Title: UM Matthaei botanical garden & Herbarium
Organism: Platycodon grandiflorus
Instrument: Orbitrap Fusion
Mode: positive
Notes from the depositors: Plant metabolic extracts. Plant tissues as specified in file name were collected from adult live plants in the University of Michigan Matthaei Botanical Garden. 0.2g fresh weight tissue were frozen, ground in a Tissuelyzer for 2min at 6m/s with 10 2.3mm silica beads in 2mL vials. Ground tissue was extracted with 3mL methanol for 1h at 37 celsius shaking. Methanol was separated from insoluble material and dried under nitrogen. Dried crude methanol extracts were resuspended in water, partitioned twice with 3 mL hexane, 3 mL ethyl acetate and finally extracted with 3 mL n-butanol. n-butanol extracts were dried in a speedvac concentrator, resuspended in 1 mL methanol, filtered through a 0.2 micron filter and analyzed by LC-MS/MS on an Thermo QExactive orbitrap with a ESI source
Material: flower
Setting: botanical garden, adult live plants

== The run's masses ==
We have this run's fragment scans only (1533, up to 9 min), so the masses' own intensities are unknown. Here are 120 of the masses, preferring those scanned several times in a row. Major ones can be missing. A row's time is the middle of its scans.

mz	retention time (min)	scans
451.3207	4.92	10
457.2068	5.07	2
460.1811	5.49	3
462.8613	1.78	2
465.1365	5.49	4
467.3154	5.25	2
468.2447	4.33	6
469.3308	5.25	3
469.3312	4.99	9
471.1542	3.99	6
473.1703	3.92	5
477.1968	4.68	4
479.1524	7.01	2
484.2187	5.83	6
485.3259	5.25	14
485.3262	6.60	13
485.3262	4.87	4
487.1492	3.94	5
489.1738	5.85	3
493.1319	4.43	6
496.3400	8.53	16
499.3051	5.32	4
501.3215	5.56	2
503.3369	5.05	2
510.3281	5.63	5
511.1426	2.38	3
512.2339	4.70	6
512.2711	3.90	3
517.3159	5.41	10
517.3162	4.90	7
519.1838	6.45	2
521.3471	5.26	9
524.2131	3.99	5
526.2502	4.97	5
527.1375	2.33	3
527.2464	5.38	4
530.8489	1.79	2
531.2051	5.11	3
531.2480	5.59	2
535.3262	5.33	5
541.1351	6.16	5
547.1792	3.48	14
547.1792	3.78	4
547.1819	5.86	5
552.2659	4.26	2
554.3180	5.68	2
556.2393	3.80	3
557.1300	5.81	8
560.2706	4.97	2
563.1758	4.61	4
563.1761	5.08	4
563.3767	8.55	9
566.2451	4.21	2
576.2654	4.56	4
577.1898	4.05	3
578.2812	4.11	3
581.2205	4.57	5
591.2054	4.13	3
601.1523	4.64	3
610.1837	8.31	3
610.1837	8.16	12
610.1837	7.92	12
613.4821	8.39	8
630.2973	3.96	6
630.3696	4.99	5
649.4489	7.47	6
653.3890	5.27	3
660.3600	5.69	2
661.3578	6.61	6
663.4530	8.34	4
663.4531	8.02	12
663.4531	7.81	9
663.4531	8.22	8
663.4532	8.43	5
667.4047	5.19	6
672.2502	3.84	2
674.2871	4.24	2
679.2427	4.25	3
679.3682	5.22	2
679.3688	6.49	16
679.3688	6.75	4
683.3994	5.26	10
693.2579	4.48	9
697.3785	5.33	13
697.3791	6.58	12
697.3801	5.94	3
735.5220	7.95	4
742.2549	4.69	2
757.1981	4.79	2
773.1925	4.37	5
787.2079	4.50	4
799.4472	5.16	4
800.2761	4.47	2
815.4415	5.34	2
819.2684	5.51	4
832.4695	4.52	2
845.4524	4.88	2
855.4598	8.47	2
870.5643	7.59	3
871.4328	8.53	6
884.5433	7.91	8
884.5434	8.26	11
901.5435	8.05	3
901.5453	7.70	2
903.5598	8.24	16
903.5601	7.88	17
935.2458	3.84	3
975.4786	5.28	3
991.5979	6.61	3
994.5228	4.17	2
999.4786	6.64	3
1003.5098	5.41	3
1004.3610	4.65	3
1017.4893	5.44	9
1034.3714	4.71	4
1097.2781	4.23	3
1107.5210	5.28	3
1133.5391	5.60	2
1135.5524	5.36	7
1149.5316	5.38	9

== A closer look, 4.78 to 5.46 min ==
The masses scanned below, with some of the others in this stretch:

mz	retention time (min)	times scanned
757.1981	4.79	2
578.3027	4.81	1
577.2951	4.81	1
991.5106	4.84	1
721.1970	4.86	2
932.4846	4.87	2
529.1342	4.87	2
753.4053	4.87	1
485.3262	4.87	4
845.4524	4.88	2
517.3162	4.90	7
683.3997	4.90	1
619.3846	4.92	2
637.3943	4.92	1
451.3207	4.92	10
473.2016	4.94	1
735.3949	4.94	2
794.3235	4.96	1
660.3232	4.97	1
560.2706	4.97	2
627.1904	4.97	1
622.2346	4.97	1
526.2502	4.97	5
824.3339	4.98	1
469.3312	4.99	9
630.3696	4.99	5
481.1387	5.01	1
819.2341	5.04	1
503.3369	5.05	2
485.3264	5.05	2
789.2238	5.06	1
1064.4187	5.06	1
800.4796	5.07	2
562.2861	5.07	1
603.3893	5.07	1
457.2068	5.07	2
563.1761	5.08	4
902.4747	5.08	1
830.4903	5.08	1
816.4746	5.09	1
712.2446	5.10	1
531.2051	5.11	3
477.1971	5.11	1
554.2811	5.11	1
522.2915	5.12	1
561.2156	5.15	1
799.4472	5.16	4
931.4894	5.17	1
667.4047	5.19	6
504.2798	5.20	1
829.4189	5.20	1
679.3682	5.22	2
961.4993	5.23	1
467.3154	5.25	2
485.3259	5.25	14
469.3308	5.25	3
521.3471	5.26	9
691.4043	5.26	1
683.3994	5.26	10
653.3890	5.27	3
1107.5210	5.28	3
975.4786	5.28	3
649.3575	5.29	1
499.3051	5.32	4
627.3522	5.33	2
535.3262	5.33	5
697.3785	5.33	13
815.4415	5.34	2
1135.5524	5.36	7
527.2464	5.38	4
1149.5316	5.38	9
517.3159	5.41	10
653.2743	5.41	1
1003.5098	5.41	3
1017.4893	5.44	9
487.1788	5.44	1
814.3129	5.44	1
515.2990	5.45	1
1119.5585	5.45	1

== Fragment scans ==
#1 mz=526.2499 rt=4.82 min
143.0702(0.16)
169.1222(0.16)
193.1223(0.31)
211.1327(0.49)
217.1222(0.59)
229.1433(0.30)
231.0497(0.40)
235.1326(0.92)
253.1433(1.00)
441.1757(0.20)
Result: Peaks explained: 253.1433 C14H21O4+, 235.1326 C14H19O3+, 217.1222 C14H17O2+, 211.1327 C12H19O3+. Ion C22H40NO13+, likely [M+NH4]+ of C22H36O13; structure open. Confidence 0.99.

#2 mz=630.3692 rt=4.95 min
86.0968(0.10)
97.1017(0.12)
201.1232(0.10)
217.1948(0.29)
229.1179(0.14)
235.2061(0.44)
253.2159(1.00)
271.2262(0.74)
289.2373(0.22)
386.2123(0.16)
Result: Peaks explained: 271.2262 C16H31O3+, 253.2159 C16H29O2+, 235.2061 C16H27O+, 217.1948 C16H25+. [M+NH4]+ of C28H52O14; a weak lead is O=C(O)CCCCCCCCCCCCCC(O)COC1OC(CO)C(OC2OC(CO)C(O)C(O)C2O)C(O)C1O or something close to it. Confidence 0.50.

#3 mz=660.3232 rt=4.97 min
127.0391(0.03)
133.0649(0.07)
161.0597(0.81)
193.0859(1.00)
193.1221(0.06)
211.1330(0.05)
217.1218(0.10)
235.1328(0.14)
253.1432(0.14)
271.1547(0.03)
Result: Formula candidates: C31H50NO14+ 0.66. Top candidate: [M+NH4]+ of C31H46O14. If C31H50NO14+: assigned product ions: 253.1432 C14H21O4+, 193.0859 C11H13O3+, 161.0597 C10H9O2+.

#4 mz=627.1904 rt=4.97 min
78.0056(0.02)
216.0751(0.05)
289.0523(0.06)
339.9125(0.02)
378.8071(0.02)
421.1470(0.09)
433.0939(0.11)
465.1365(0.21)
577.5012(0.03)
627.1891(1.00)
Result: Losses from the precursor: C6H10O5 to 465.1365. Assigned product ions: 465.1365 C20H26NaO11+, 433.0939 C15H22NaO13+, 421.1470 C19H26NaO9+. Best ion formula, uncertain: C26H36NaO16+. Confidence 0.86.

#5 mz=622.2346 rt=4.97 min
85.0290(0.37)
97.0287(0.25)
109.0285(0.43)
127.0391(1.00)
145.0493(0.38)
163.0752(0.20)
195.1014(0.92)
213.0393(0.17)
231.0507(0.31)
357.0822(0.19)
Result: Fragments: 195.1014 C11H15O3+, 127.0391 C6H7O3+. Ion C26H40NO16+, likely [M+NH4]+ of C26H36O16; structure open. Confidence 0.99.

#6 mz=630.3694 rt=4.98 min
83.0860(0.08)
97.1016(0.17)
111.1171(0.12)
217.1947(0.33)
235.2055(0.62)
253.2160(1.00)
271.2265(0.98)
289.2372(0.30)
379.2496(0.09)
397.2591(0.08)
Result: Fragment formulas: 271.2265 C16H31O3+, 253.2160 C16H29O2+, 235.2055 C16H27O+, 217.1947 C16H25+. [M+NH4]+ of C28H52O14; a weak lead is O=C(O)CCCCCCCCCCCCCC(O)COC1OC(CO)C(OC2OC(CO)C(O)C(O)C2O)C(O)C1O or something close to it. Confidence 0.51.

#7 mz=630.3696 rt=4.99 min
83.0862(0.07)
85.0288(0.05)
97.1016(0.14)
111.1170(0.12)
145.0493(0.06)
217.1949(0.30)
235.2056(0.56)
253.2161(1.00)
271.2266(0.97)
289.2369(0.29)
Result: Assigned ions: 289.2369 C16H33O4+, 271.2266 C16H31O3+, 253.2161 C16H29O2+, 235.2056 C16H27O+, 217.1949 C16H25+, 97.1016 C7H13+. [M+NH4]+ of C28H52O14; a weak lead is O=C(O)CCCCCCCCCCCCCC(O)COC1OC(CO)C(OC2OC(CO)C(O)C(O)C2O)C(O)C1O or something close to it. Confidence 0.51.

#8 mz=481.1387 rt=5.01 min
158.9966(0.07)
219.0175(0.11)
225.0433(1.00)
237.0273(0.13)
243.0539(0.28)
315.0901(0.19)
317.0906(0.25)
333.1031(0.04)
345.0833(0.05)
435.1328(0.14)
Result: Likely siloxane background ion. Confidence 0.95.

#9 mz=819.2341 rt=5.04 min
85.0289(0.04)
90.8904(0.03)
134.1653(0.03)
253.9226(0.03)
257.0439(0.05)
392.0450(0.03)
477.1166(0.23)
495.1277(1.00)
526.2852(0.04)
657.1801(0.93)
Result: Losses from the precursor: C6H10O5 to 657.1801, C12H20O10 to 495.1277.

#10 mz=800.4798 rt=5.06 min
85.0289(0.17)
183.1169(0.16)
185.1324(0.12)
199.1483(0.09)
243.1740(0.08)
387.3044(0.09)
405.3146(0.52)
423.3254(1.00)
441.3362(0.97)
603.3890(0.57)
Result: Fragments: 441.3362 C29H45O3+, 423.3254 C29H43O2+. Ion C41H70NO14+, likely [M+NH4]+ of C41H66O14; structure open. Confidence 0.99.

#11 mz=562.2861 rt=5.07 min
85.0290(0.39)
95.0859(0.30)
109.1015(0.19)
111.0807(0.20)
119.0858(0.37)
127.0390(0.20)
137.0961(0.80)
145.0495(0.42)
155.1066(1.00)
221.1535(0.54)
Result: Fragment formulas: 221.1535 C14H21O2+, 155.1066 C9H15O2+, 145.0495 C6H9O4+, 137.0961 C9H13O+. Best ion formula, uncertain: C26H44NO12+. Confidence 0.83.

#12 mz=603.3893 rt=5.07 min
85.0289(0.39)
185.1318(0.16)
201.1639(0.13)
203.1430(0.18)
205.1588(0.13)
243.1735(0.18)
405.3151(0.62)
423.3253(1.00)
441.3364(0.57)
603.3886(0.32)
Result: Peaks explained: 441.3364 C29H45O3+, 423.3253 C29H43O2+, 405.3151 C29H41O+, 243.1735 C17H23O+, 203.1430 C14H19O+, 85.0289 C4H5O2+. Ion formula C35H55O8+; adduct and structure open. Confidence 0.90.

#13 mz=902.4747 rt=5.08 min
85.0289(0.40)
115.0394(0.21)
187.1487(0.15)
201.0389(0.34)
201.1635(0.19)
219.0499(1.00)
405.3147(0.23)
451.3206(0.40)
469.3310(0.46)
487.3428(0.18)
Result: Assigned product ions: 469.3310 C30H45O4+, 451.3206 C30H43O3+, 405.3147 C29H41O+, 219.0499 C8H11O7+, 201.0389 C8H9O6+, 85.0289 C4H5O2+. Ion C44H72NO18+, likely [M+NH4]+ of C44H68O18; structure open. Confidence 0.97.

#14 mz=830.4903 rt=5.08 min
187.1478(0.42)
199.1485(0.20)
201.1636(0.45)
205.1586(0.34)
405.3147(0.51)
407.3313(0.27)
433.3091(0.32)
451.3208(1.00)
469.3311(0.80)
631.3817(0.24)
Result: Assigned product ions: 469.3311 C30H45O4+, 451.3208 C30H43O3+, 405.3147 C29H41O+, 205.1586 C14H21O+, 201.1636 C15H21+, 187.1478 C14H19+. Ion C42H72NO15+, likely [M+NH4]+ of C42H68O15; structure open. Confidence 0.75.

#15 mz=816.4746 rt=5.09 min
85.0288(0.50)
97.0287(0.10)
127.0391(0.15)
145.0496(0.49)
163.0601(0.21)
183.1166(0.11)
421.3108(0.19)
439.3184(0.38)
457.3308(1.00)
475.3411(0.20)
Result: Fragment formulas: 457.3308 C29H45O4+, 145.0496 C6H9O4+, 85.0288 C4H5O2+. Ion C41H70NO15+, likely [M+NH4]+ of C41H66O15; structure open. Confidence 0.72.

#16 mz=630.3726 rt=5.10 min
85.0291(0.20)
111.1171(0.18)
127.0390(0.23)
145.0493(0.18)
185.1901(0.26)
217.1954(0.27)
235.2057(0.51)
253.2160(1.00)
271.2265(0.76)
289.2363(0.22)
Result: Fragments: 271.2265 C16H31O3+, 253.2160 C16H29O2+, 235.2057 C16H27O+, 217.1954 C16H25+. [M+NH4]+ of C28H52O14; a weak lead is O=C(O)CCCCCCCCCCCCCC(O)COC1OC(CO)C(OC2OC(CO)C(O)C(O)C2O)C(O)C1O or something close to it. Confidence 0.51.

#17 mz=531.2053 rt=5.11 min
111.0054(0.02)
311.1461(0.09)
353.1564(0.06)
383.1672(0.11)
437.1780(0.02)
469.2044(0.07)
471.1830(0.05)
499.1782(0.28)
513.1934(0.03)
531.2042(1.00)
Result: Assigned ions: 499.1782 C21H32NaO12+, 383.1672 C17H28NaO8+, 311.1461 C14H24NaO6+. Ion C22H36NaO13+, likely [M+Na]+ of C22H36O13; structure open. Confidence 0.99.

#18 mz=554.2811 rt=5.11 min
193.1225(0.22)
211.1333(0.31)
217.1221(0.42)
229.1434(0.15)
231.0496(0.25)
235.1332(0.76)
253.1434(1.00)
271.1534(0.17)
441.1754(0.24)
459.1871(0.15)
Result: Best ion formula, uncertain: C24H44NO13+. Another ion of the same compound would help confirm this. Confidence 0.56.

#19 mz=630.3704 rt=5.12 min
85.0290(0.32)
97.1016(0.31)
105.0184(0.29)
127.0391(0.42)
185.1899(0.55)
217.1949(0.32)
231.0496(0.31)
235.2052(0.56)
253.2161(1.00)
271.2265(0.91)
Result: Fragment formulas: 271.2265 C16H31O3+, 253.2161 C16H29O2+, 235.2052 C16H27O+, 217.1949 C16H25+, 185.1899 C12H25O+, 127.0391 C6H7O3+. [M+NH4]+ of C28H52O14; a weak lead is O=C(O)CCCCCCCCCCCCCC(O)COC1OC(CO)C(OC2OC(CO)C(O)C(O)C2O)C(O)C1O or something close to it. Confidence 0.50.

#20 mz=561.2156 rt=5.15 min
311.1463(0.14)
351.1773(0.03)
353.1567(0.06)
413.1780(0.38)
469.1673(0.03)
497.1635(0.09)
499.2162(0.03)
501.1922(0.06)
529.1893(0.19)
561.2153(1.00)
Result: Losses from the precursor: CH4O to 529.1893. Fragments: 529.1893 C22H34NaO13+, 413.1780 C18H30NaO9+, 353.1567 C16H26NaO7+, 311.1463 C14H24NaO6+. Best ion formula, uncertain: C23H38NaO14+. Confidence 0.57.

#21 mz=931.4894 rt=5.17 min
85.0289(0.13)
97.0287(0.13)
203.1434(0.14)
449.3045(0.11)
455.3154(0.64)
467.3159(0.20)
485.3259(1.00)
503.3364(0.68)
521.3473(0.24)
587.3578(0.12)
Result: Peaks explained: 503.3364 C30H47O6+, 485.3259 C30H45O5+, 455.3154 C29H43O4+. Ion C46H75O19+, likely [M+H]+ of C46H74O19; structure open. Confidence 0.98.

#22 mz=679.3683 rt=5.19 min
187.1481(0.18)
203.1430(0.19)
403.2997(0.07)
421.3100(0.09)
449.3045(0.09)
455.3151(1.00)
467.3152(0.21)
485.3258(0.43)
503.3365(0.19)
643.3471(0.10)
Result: Losses from the precursor: 2 H2O to 643.3471, C6H8O6 to 503.3365. Fragments: 485.3258 C30H45O5+, 467.3152 C30H43O4+, 455.3151 C29H43O4+, 203.1430 C14H19O+. Ion C36H55O12+, likely [M+H]+ of C36H54O12; structure open. Confidence 0.76.

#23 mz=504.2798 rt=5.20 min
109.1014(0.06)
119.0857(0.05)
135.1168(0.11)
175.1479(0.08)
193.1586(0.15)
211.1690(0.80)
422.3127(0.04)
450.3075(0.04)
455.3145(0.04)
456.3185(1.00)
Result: Peaks explained: 211.1690 C13H23O2+, 193.1586 C13H21O+, 135.1168 C10H15+. Best ion formula, uncertain: C24H42NO10+. Confidence 0.80.

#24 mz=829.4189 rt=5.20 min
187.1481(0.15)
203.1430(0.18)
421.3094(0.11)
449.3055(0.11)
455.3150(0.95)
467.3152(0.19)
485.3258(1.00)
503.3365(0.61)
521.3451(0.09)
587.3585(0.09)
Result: Peaks explained: 503.3365 C30H47O6+, 485.3258 C30H45O5+, 455.3150 C29H43O4+. Ion C41H65O17+, likely [M+H]+ of C41H64O17; structure open. Confidence 0.96.

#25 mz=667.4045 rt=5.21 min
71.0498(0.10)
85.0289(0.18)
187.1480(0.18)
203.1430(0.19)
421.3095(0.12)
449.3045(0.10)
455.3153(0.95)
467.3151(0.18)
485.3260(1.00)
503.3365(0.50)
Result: Assigned product ions: 503.3365 C30H47O6+, 485.3260 C30H45O5+, 455.3153 C29H43O4+, 203.1430 C14H19O+. Ion C36H59O11+, likely [M+H]+ of C36H58O11; structure open. Confidence 0.99.

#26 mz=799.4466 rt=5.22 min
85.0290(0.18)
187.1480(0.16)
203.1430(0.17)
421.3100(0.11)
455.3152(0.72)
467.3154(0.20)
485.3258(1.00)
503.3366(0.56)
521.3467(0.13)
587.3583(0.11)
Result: Assigned product ions: 503.3366 C30H47O6+, 485.3258 C30H45O5+, 467.3154 C30H43O4+, 455.3152 C29H43O4+, 203.1430 C14H19O+, 85.0290 C4H5O2+. Ion C41H67O15+, likely [M+H]+ of C41H66O15; structure open. Confidence 0.99.

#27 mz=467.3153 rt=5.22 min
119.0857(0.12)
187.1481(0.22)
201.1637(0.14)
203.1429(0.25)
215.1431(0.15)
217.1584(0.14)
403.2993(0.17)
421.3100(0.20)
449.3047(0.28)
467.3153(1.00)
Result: Peaks explained: 449.3047 C30H41O3+, 403.2993 C29H39O+, 217.1584 C15H21O+, 215.1431 C15H19O+, 201.1637 C15H21+, 187.1481 C14H19+. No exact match. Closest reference: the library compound, C=C(C)C1CCC2(C(=O)O)CCC3(C)C(CCC4C5(C)CCC(=O)C(C)(C)C5C(O)CC43C)C12 ([M+H]+ 471.3469), shifted by -4.0313 (-H4). Formula C30H42O4, [M+H]+. Treat the relationship as a lead only.

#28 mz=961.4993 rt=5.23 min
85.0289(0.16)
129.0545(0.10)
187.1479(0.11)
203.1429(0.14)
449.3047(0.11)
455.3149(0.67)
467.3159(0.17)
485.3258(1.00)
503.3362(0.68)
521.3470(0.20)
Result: Peaks explained: 503.3362 C30H47O6+, 485.3258 C30H45O5+. [M+H]+ of C47H76O20; a weak lead is Platycoside F, CC1OC(OC2C(OC(=O)C34CCC(C)(C)CC3C3=CCC5C6(C)CC(O)C(OC7OC(CO)C(O)C(O)C7O)C(CO)(CO)C6CCC5(C)C3(C)CC4O)OCC(O)C2O)C(O)C(O)C1O or something close to it. Confidence 0.52.

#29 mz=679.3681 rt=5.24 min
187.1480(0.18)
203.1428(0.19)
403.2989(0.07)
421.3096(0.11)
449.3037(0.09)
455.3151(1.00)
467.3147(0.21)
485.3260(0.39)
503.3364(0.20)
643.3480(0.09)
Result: Losses from the precursor: C6H8O6 to 503.3364. Fragments: 485.3260 C30H45O5+, 467.3147 C30H43O4+, 455.3151 C29H43O4+. Ion C36H55O12+, likely [M+H]+ of C36H54O12; structure open. Confidence 0.76.

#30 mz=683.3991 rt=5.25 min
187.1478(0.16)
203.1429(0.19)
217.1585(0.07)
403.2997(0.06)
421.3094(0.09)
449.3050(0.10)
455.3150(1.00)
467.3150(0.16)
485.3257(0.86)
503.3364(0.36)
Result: Assigned ions: 485.3257 C30H45O5+, 455.3150 C29H43O4+. Ion C36H59O12+, likely [M+H]+ of C36H58O12; structure open. Confidence 0.99.

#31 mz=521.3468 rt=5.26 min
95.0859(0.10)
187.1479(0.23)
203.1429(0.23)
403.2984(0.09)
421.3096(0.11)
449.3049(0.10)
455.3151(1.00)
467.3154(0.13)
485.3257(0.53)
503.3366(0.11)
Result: Losses: H2O (water) to 503.3366, H4O2 (two waters) to 485.3257. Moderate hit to Platicodigenin, CC1(C)CCC2(C(=O)O)C(O)CC3(C)C(=CCC4C5(C)CC(O)C(O)C(CO)(CO)C5CCC43C)C2C1; C30H48O7 as [M+H]+. The formula is firmer than the structure.

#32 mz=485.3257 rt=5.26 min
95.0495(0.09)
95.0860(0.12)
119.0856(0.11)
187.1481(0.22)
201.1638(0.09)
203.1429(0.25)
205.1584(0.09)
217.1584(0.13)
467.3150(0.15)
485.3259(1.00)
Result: Comes out with scan 31, and the two masses fit one molecule, C30H48O7, as [M+H]+ there and [M+H-2H2O]+ here. That would make the ion C30H45O5+.

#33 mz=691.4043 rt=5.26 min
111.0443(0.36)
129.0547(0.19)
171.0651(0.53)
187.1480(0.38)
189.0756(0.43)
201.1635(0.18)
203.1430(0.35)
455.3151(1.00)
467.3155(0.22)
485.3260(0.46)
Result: Peaks explained: 485.3260 C30H45O5+, 455.3151 C29H43O4+, 171.0651 C8H11O4+. Ion C38H59O11+, likely [M+H]+ of C38H58O11; structure open. Confidence 0.83.

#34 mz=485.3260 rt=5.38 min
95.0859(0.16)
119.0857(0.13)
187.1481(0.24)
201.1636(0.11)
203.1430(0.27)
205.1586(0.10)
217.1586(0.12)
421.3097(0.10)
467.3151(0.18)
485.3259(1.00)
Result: Appears at about the same time as scan 31, and together they fit one molecule, C30H48O7, as [M+H]+ there and [M+H-2H2O]+ here. That would make the ion C30H45O5+.

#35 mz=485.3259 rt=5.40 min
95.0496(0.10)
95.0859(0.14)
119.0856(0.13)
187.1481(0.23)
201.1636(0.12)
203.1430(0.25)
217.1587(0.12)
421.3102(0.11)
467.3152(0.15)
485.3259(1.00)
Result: Appears at about the same time as scan 31, and together they fit one molecule, C30H48O7, as [M+H]+ there and [M+H-2H2O]+ here. The ion is then C30H45O5+.

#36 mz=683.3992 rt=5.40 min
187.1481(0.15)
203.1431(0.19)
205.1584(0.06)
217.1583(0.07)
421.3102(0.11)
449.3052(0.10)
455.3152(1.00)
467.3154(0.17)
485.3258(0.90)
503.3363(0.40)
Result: Assigned ions: 503.3363 C30H47O6+, 485.3258 C30H45O5+, 455.3152 C29H43O4+, 203.1431 C14H19O+. Ion C36H59O12+, likely [M+H]+ of C36H58O12; structure open. Confidence 0.99.

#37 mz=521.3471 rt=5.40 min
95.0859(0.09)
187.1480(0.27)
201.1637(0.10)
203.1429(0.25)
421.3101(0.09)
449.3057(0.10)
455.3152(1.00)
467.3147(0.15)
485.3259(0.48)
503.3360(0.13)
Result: The precursor loses H4O2 (two waters) to 485.3259. Tentative: Platicodigenin (C30H48O7, [M+H]+), CC1(C)CCC2(C(=O)O)C(O)CC3(C)C(=CCC4C5(C)CC(O)C(O)C(CO)(CO)C5CCC43C)C2C1, or a close isomer.

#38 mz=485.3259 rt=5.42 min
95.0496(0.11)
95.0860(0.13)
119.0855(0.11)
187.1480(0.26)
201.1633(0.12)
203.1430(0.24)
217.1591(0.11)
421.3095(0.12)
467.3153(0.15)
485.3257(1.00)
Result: Elutes with scan 31, and together they fit one molecule, C30H48O7, as [M+H]+ there and [M+H-2H2O]+ here. That would make the ion C30H45O5+.

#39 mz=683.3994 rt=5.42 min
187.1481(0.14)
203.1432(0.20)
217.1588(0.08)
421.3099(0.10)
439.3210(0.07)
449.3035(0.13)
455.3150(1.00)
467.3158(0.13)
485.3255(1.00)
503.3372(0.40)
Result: Assigned ions: 485.3255 C30H45O5+, 455.3150 C29H43O4+. Ion C36H59O12+, likely [M+H]+ of C36H58O12; structure open. Confidence 0.99.

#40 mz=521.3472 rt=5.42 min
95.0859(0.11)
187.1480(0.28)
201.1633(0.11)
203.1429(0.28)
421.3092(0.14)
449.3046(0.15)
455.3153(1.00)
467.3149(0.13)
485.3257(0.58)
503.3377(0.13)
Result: Fragments: 485.3257 C30H45O5+, 455.3153 C29H43O4+. C30H48O7, [M+H]+: Platicodigenin or an isomer (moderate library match). CC1(C)CCC2(C(=O)O)C(O)CC3(C)C(=CCC4C5(C)CC(O)C(O)C(CO)(CO)C5CCC43C)C2C1

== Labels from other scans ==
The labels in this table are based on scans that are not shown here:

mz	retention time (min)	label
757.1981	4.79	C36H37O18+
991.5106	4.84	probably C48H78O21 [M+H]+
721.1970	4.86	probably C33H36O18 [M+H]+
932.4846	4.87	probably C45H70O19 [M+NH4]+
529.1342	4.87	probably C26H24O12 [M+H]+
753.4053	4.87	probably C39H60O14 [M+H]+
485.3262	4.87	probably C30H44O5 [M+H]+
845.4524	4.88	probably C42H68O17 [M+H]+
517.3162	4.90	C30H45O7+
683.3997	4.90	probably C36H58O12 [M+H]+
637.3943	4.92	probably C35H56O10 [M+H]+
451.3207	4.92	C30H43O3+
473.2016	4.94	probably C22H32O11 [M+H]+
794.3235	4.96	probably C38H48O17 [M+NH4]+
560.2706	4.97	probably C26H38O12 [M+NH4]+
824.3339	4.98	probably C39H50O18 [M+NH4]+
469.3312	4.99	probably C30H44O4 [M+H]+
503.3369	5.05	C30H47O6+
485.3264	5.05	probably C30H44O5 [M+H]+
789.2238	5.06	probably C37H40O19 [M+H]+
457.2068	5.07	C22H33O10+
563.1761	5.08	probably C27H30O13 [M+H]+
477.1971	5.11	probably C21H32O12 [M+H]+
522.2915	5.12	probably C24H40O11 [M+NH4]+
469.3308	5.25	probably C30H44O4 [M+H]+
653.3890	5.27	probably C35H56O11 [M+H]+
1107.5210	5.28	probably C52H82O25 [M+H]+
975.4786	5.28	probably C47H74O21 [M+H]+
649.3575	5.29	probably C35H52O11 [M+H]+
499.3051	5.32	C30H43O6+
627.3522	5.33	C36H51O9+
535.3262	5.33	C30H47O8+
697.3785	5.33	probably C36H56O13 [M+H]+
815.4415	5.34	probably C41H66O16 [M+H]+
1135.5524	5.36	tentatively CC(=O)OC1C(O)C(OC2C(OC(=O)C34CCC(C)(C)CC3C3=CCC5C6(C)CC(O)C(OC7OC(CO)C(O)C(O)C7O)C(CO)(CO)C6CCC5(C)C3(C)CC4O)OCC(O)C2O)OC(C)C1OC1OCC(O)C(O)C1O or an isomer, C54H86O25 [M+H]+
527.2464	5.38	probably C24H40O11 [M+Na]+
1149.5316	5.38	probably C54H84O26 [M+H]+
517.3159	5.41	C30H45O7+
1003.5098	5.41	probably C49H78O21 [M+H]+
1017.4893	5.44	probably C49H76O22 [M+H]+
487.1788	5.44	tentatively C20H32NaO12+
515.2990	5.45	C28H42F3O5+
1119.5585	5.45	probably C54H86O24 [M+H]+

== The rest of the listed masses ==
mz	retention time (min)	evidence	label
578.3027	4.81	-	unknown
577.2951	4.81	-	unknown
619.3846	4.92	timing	probably [M+H-H2O]+ of the molecule that gives 637.3943 (C35H56O10)
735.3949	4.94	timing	probably [M+H-H2O]+ of the molecule that gives 753.4053 (C39H60O14)
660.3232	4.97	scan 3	unknown
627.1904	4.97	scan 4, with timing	probably [M+Na]+ of the molecule that gives 622.2346 (C26H36O16)
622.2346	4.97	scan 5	probably C26H36O16 [M+NH4]+
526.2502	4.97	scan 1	probably C22H36O13 [M+NH4]+
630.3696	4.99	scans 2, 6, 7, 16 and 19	tentatively O=C(O)CCCCCCCCCCCCCC(O)COC1OC(CO)C(OC2OC(CO)C(O)C(O)C2O)C(O)C1O or an isomer, C28H52O14 [M+NH4]+
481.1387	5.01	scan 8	probably a siloxane background ion
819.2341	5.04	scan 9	unknown
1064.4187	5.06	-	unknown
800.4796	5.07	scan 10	probably C41H66O14 [M+NH4]+
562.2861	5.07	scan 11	tentatively C26H44NO12+
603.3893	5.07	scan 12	C35H55O8+
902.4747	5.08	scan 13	probably C44H68O18 [M+NH4]+
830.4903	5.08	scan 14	probably C42H68O15 [M+NH4]+
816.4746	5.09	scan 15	probably C41H66O15 [M+NH4]+
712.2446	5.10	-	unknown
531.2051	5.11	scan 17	probably C22H36O13 [M+Na]+
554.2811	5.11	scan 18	tentatively C24H44NO13+
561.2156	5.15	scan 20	tentatively C23H38NaO14+
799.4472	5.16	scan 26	probably C41H66O15 [M+H]+
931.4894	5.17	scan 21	probably C46H74O19 [M+H]+
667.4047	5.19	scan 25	probably C36H58O11 [M+H]+
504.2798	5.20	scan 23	tentatively C24H42NO10+
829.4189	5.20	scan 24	probably C41H64O17 [M+H]+
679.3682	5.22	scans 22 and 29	probably C36H54O12 [M+H]+
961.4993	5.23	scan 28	tentatively Platycoside F or an isomer, C47H76O20 [M+H]+
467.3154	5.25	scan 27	probably C30H42O4 [M+H]+
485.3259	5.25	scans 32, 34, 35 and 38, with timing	probably [M+H-2H2O]+ of the molecule that gives 521.3471 (tentatively Platicodigenin or an isomer)
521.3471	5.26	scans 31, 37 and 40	tentatively Platicodigenin or an isomer, C30H48O7 [M+H]+
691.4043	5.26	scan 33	probably C38H58O11 [M+H]+
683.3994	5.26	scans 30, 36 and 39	probably C36H58O12 [M+H]+
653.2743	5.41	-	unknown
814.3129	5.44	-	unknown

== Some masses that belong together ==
- At 4.87 min, 2 masses probably come from one molecule, C39H60O14: 753.4053 [M+H]+ and 735.3949 [M+H-H2O]+.
- At 4.92 min, 2 masses probably come from one molecule, C35H56O10: 637.3943 [M+H]+ and 619.3846 [M+H-H2O]+.
- At 4.97 min, 2 masses probably come from one molecule, C26H36O16: 622.2346 [M+NH4]+ and 627.1904 [M+Na]+.
- At 5.26 min, 2 masses probably come from one molecule, tentatively Platicodigenin or an isomer (C30H48O7): 521.3471 [M+H]+ and 485.3259 [M+H-2H2O]+.